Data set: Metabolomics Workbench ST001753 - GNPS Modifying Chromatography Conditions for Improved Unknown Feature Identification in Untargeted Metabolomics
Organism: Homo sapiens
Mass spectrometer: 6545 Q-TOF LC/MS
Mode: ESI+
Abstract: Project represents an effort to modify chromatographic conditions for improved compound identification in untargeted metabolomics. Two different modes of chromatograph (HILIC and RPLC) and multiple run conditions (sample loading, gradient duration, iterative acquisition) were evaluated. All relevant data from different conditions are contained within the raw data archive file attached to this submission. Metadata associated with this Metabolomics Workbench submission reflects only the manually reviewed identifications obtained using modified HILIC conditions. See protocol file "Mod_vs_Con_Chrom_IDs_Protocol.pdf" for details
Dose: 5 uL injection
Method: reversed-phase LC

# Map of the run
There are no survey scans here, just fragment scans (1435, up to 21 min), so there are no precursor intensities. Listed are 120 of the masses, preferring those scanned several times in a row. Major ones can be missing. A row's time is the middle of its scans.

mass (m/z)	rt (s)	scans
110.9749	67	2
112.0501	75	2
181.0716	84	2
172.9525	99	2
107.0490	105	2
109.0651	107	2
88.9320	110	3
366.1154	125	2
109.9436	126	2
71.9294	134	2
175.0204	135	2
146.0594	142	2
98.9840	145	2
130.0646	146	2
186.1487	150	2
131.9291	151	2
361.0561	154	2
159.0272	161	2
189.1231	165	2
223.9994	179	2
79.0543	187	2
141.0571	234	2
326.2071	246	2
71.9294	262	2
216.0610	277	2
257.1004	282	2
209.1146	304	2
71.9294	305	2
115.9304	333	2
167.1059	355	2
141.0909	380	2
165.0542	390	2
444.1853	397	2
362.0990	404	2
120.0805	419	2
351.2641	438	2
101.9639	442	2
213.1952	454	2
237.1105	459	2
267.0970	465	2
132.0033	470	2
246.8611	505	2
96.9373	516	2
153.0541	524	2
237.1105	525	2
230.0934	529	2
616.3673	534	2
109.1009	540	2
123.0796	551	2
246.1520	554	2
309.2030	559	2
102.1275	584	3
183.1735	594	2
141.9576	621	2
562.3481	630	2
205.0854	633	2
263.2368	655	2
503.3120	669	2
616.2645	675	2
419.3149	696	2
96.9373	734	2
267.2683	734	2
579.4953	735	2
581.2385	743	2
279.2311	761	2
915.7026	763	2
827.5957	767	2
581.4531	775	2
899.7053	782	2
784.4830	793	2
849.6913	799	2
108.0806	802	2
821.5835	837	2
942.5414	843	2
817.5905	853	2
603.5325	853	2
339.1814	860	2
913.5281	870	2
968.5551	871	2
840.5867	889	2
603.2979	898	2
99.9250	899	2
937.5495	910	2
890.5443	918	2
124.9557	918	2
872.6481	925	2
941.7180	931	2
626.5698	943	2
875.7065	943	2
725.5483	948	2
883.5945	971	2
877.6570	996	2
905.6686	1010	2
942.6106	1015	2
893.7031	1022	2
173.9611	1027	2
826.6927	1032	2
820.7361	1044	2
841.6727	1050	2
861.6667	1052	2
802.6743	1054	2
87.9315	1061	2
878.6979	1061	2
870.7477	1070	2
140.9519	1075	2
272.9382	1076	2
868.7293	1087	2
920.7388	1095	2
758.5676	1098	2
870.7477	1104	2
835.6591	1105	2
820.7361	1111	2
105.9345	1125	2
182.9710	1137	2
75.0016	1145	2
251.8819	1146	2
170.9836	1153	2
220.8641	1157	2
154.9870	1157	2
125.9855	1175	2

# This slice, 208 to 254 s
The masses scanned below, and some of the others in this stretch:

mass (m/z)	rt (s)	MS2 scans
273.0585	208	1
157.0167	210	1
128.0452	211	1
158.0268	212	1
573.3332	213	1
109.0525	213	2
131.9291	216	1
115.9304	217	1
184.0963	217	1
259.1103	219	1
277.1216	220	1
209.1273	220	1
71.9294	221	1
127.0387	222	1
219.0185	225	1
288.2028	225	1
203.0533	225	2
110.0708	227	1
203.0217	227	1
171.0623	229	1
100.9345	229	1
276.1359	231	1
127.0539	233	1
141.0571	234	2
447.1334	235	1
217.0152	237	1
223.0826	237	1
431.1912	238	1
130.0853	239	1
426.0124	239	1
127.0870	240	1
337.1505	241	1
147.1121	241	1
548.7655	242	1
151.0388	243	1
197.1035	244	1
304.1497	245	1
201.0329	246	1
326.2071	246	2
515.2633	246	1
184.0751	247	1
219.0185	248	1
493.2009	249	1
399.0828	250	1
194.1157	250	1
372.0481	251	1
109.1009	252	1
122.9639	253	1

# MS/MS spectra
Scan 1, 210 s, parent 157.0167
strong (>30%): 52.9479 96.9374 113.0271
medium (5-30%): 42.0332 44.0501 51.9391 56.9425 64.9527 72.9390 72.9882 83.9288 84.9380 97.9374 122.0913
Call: Neutral losses: CO2 to 113.0271. Small ions: 42.0332 C2H4N+.

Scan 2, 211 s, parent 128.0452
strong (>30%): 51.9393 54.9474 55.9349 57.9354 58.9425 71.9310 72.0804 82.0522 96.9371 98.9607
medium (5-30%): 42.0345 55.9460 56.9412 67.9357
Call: Small ions: 42.0345 C2H4N+.

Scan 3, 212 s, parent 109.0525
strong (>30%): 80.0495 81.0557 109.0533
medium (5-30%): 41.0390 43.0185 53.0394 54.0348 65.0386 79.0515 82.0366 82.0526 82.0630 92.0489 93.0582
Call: Small ions: 92.0489 C6H6N+, 80.0495 C5H6N+, 65.0386 C5H5+, 54.0348 C3H4N+, 53.0394 C4H5+, 43.0185 C2H3O+, 41.0390 C3H5+.

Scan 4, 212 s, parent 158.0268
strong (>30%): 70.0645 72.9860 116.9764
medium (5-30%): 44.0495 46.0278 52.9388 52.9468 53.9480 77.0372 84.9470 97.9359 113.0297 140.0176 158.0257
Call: Ion formula probably C6H8NO2S+. This spectrum alone may not be enough to confirm it. Much of the strong signal is not assigned to this ion.

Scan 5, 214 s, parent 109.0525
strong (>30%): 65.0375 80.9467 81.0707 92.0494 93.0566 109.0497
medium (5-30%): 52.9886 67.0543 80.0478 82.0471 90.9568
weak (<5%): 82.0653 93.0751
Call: Neutral losses: C4H8 to 52.9886. Small ions: 92.0494 C6H6N+, 67.0543 C5H7+.

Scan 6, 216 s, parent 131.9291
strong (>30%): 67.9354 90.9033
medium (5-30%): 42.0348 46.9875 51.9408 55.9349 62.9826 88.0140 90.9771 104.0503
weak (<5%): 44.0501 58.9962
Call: Reads as inorganic or metal-containing ion. (p = 0.80)

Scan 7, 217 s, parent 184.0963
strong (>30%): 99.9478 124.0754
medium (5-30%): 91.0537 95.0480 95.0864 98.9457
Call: Ion formula probably C9H14NO3+. (p = 0.59).
Annotated peaks:
124.0754 C7H10NO+ (C2H4O2 lost)
95.0864 C7H11+ (C2H3NO3 lost)
95.0480 C6H7O+ (C3H7NO2 lost)
91.0537 C7H7+ (C2H7NO3 lost)
Structure candidates for C9H13NO3 [M+H]+, most likely first:
0.10 methyl 3-oxo-2-azabicyclo[2.2.2]octane-1-carboxylate, COC(=O)C12CCC(CC1)C(=O)N2
0.90 other

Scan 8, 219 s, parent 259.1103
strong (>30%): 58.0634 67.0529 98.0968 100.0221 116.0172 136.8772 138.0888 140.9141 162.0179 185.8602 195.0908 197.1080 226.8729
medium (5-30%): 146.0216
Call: Small ions: 98.0968 C6H12N+.

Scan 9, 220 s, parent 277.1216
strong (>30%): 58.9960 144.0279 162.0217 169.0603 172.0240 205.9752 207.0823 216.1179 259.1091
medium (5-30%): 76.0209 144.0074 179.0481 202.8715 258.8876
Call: Ion formula probably C11H21N2O4S+.

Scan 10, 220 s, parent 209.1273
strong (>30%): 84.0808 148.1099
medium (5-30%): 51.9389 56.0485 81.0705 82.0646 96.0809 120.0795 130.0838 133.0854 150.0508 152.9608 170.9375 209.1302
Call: Ion formula probably C11H17N2O2+. This spectrum alone may not be enough to confirm it. Much of the strong signal is not assigned to this ion.

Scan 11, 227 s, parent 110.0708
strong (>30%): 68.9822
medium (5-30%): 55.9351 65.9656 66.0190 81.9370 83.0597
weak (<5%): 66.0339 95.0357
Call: Ion formula probably C5H8N3+. This spectrum alone may not be enough to confirm it. Much of the strong signal is not assigned to this ion.

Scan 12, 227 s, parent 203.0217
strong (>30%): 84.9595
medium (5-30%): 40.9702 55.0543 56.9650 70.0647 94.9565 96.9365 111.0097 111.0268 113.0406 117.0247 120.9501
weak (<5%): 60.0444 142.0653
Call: Small ions: 70.0647 C4H8N+, 55.0543 C4H7+.

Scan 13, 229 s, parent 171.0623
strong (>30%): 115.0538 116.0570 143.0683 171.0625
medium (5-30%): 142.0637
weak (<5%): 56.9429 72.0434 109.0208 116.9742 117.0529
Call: Unknown.

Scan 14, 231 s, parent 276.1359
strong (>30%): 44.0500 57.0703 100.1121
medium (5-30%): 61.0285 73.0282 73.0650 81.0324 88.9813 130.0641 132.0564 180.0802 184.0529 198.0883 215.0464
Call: Neutral losses: C6H6 to 198.0883. Small ions: 100.1121 C6H14N+, 73.0282 C3H5O2+, 61.0285 C2H5O2+, 57.0703 C4H9+, 44.0500 C2H6N+. Candidate ion formulas, none certain: C12H23NO4P+ 0.40.

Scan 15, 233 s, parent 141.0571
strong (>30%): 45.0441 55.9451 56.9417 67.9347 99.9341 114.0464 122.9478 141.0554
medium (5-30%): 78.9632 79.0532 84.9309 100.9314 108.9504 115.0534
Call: Neutral losses: HCN to 114.0464.

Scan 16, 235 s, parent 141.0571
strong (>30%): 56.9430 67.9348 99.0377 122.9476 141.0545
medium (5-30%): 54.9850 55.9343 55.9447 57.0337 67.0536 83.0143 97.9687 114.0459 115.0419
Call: Neutral losses: HCN to 114.0459.

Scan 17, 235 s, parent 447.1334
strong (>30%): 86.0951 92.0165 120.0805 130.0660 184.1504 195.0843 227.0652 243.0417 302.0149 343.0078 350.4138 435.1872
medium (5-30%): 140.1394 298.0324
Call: Small ions: 130.0660 C9H8N+, 120.0805 C8H10N+.

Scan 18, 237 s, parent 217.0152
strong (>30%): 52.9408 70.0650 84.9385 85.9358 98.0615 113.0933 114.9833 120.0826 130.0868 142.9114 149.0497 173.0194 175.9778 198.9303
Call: Unassigned.

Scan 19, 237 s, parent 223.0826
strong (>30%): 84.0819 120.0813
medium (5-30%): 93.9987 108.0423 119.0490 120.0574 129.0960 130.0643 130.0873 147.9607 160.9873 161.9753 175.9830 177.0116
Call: Ion formula probably C9H11N4O3+.

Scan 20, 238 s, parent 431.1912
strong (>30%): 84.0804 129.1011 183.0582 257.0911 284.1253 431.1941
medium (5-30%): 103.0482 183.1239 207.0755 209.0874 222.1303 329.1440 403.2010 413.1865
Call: Small ions: 84.0804 C5H10N+.

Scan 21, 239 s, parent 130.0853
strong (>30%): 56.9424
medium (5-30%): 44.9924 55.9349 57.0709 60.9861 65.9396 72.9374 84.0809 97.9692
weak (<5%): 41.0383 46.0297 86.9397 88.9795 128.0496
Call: Ion formula probably C6H12NO2+. This spectrum alone may not be enough to confirm it. Much of the strong signal is not assigned to this ion.

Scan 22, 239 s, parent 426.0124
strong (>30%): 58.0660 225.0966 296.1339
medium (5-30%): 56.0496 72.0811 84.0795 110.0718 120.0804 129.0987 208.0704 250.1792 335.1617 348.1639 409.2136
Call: Small ions: 120.0804 C8H10N+, 84.0795 C5H10N+, 72.0811 C4H10N+, 58.0660 C3H8N+, 56.0496 C3H6N+.

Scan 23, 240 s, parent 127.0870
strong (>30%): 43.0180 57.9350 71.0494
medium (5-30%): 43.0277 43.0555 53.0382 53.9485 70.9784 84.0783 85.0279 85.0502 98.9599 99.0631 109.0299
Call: C6H11N2O+; most likely C6H10N2O as [M+H]+. No structure assigned. Much of the strong signal is not assigned to this ion.

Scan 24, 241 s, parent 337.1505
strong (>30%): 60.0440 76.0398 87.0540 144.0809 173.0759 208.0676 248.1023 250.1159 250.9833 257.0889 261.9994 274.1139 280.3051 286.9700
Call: Small ions: 144.0809 C10H10N+, 87.0540 C3H7N2O+, 76.0398 C2H6NO2+, 60.0440 C2H6NO+.

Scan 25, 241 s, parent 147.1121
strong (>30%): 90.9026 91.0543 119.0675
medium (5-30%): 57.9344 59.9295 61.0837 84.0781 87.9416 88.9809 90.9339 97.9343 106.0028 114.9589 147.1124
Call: Not annotated.

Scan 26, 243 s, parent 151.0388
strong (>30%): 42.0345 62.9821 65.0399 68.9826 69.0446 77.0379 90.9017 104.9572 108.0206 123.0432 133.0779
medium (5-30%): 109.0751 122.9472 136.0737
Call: C8H7O3+; most likely C8H6O3 as [M+H]+. No structure assigned. Much of the strong signal is not assigned to this ion.

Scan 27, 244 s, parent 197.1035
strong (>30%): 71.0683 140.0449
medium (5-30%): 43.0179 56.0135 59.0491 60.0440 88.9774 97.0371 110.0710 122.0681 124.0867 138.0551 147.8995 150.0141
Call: Ion formula probably C8H13N4O2+. (p = 0.54).
Annotated peaks:
140.0449 C5H6N3O2+ (C3H7N lost)
138.0551 C7H8NO2+ (CH5N3 lost)
124.0867 C6H10N3+ (C2H3NO2 lost)
110.0710 C5H8N3+ (C3H5NO2 lost)
60.0440 C2H6NO+ (C6H7N3O lost)
59.0491 C3H7O+ (C5H6N4O lost)
56.0135 C2H2NO+ (C6H11N3O lost)
43.0179 C2H3O+ (C6H10N4O lost)

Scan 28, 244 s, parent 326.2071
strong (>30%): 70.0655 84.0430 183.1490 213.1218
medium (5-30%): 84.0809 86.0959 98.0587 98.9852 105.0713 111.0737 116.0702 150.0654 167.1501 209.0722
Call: [M+H]+ of C16H27N3O4; a weak lead is Ile-Pro-Pro, CCC(C)C(N)C(=O)N1CCCC1C(=O)N1CCCC1C(=O)O or something close to it. (p = 0.53). Likely class: Polypeptides.
Annotated peaks:
213.1218 C10H17N2O3+ (C6H11NO lost)
183.1490 C10H19N2O+ (C6H9NO3 lost)
150.0654 C7H8N3O+ (C9H20O3 lost)
116.0702 C5H10NO2+
98.0587 C5H8NO+
86.0959 C5H12N+
84.0809 C5H10N+
70.0655 C4H8N+

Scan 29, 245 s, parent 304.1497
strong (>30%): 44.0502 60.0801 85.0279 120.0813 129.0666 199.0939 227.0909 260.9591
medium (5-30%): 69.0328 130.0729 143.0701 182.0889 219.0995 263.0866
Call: Small ions: 120.0813 C8H10N+, 85.0279 C4H5O2+, 60.0801 C3H10N+, 44.0502 C2H6N+. Candidate ion formulas, none certain: C12H22N3O6+ 0.20.

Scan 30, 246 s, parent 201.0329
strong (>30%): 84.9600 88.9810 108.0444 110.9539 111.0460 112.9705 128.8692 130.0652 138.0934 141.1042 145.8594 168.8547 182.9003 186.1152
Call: Ion formula probably C7H9N2O3S+. Much of the strong signal is not assigned to this ion.

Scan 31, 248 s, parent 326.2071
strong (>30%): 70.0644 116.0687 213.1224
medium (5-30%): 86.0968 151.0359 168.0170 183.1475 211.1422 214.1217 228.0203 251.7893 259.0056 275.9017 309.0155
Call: Small ions: 86.0968 C5H12N+, 70.0644 C4H8N+.

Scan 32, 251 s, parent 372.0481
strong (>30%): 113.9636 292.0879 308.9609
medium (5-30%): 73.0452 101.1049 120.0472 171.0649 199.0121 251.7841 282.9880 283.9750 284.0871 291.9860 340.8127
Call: Ion formula probably C12H11N7NaO4S+. Much of the strong signal is not assigned to this ion.

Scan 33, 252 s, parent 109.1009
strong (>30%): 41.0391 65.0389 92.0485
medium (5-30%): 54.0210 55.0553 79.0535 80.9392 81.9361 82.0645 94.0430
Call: Neutral losses: C5H8 to 41.0391. Small ions: 65.0389 C5H5+, 55.0553 C4H7+, 41.0391 C3H5+.

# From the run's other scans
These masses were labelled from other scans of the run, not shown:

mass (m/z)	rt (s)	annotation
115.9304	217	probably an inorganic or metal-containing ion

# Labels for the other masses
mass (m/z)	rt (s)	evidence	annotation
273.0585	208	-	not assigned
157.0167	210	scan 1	not assigned
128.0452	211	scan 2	not assigned
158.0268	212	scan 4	tentatively C6H8NO2S+ (the spectrum may be mixed)
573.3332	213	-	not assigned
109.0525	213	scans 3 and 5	not assigned
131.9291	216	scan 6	probably an inorganic or metal-containing ion
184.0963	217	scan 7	tentatively C9H14NO3+
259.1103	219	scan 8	not assigned
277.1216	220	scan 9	tentatively C11H21N2O4S+
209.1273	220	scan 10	tentatively C11H17N2O2+ (the spectrum may be mixed)
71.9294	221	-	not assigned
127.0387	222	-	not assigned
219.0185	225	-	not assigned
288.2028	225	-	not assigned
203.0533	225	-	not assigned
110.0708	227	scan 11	tentatively C5H8N3+ (the spectrum may be mixed)
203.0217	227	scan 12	not assigned
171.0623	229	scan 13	not assigned
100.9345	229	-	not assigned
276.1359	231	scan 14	not assigned
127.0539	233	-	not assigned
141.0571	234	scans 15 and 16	not assigned
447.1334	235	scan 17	not assigned
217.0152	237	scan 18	not assigned
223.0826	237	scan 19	tentatively C9H11N4O3+
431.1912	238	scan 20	not assigned
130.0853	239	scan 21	tentatively C6H12NO2+ (the spectrum may be mixed)
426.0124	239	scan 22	not assigned
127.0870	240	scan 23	probably C6H10N2O [M+H]+ (the spectrum may be mixed)
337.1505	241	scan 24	not assigned
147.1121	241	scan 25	not assigned
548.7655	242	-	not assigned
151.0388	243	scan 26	probably C8H6O3 [M+H]+ (the spectrum may be mixed)
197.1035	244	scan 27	tentatively C8H13N4O2+
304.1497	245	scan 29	not assigned
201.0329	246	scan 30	tentatively C7H9N2O3S+ (the spectrum may be mixed)
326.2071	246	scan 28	tentatively Ile-Pro-Pro or an isomer, C16H27N3O4 [M+H]+
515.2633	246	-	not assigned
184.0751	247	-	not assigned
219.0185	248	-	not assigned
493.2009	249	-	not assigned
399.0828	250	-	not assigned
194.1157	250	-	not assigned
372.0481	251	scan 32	tentatively C12H11N7NaO4S+ (the spectrum may be mixed)
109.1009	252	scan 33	not assigned
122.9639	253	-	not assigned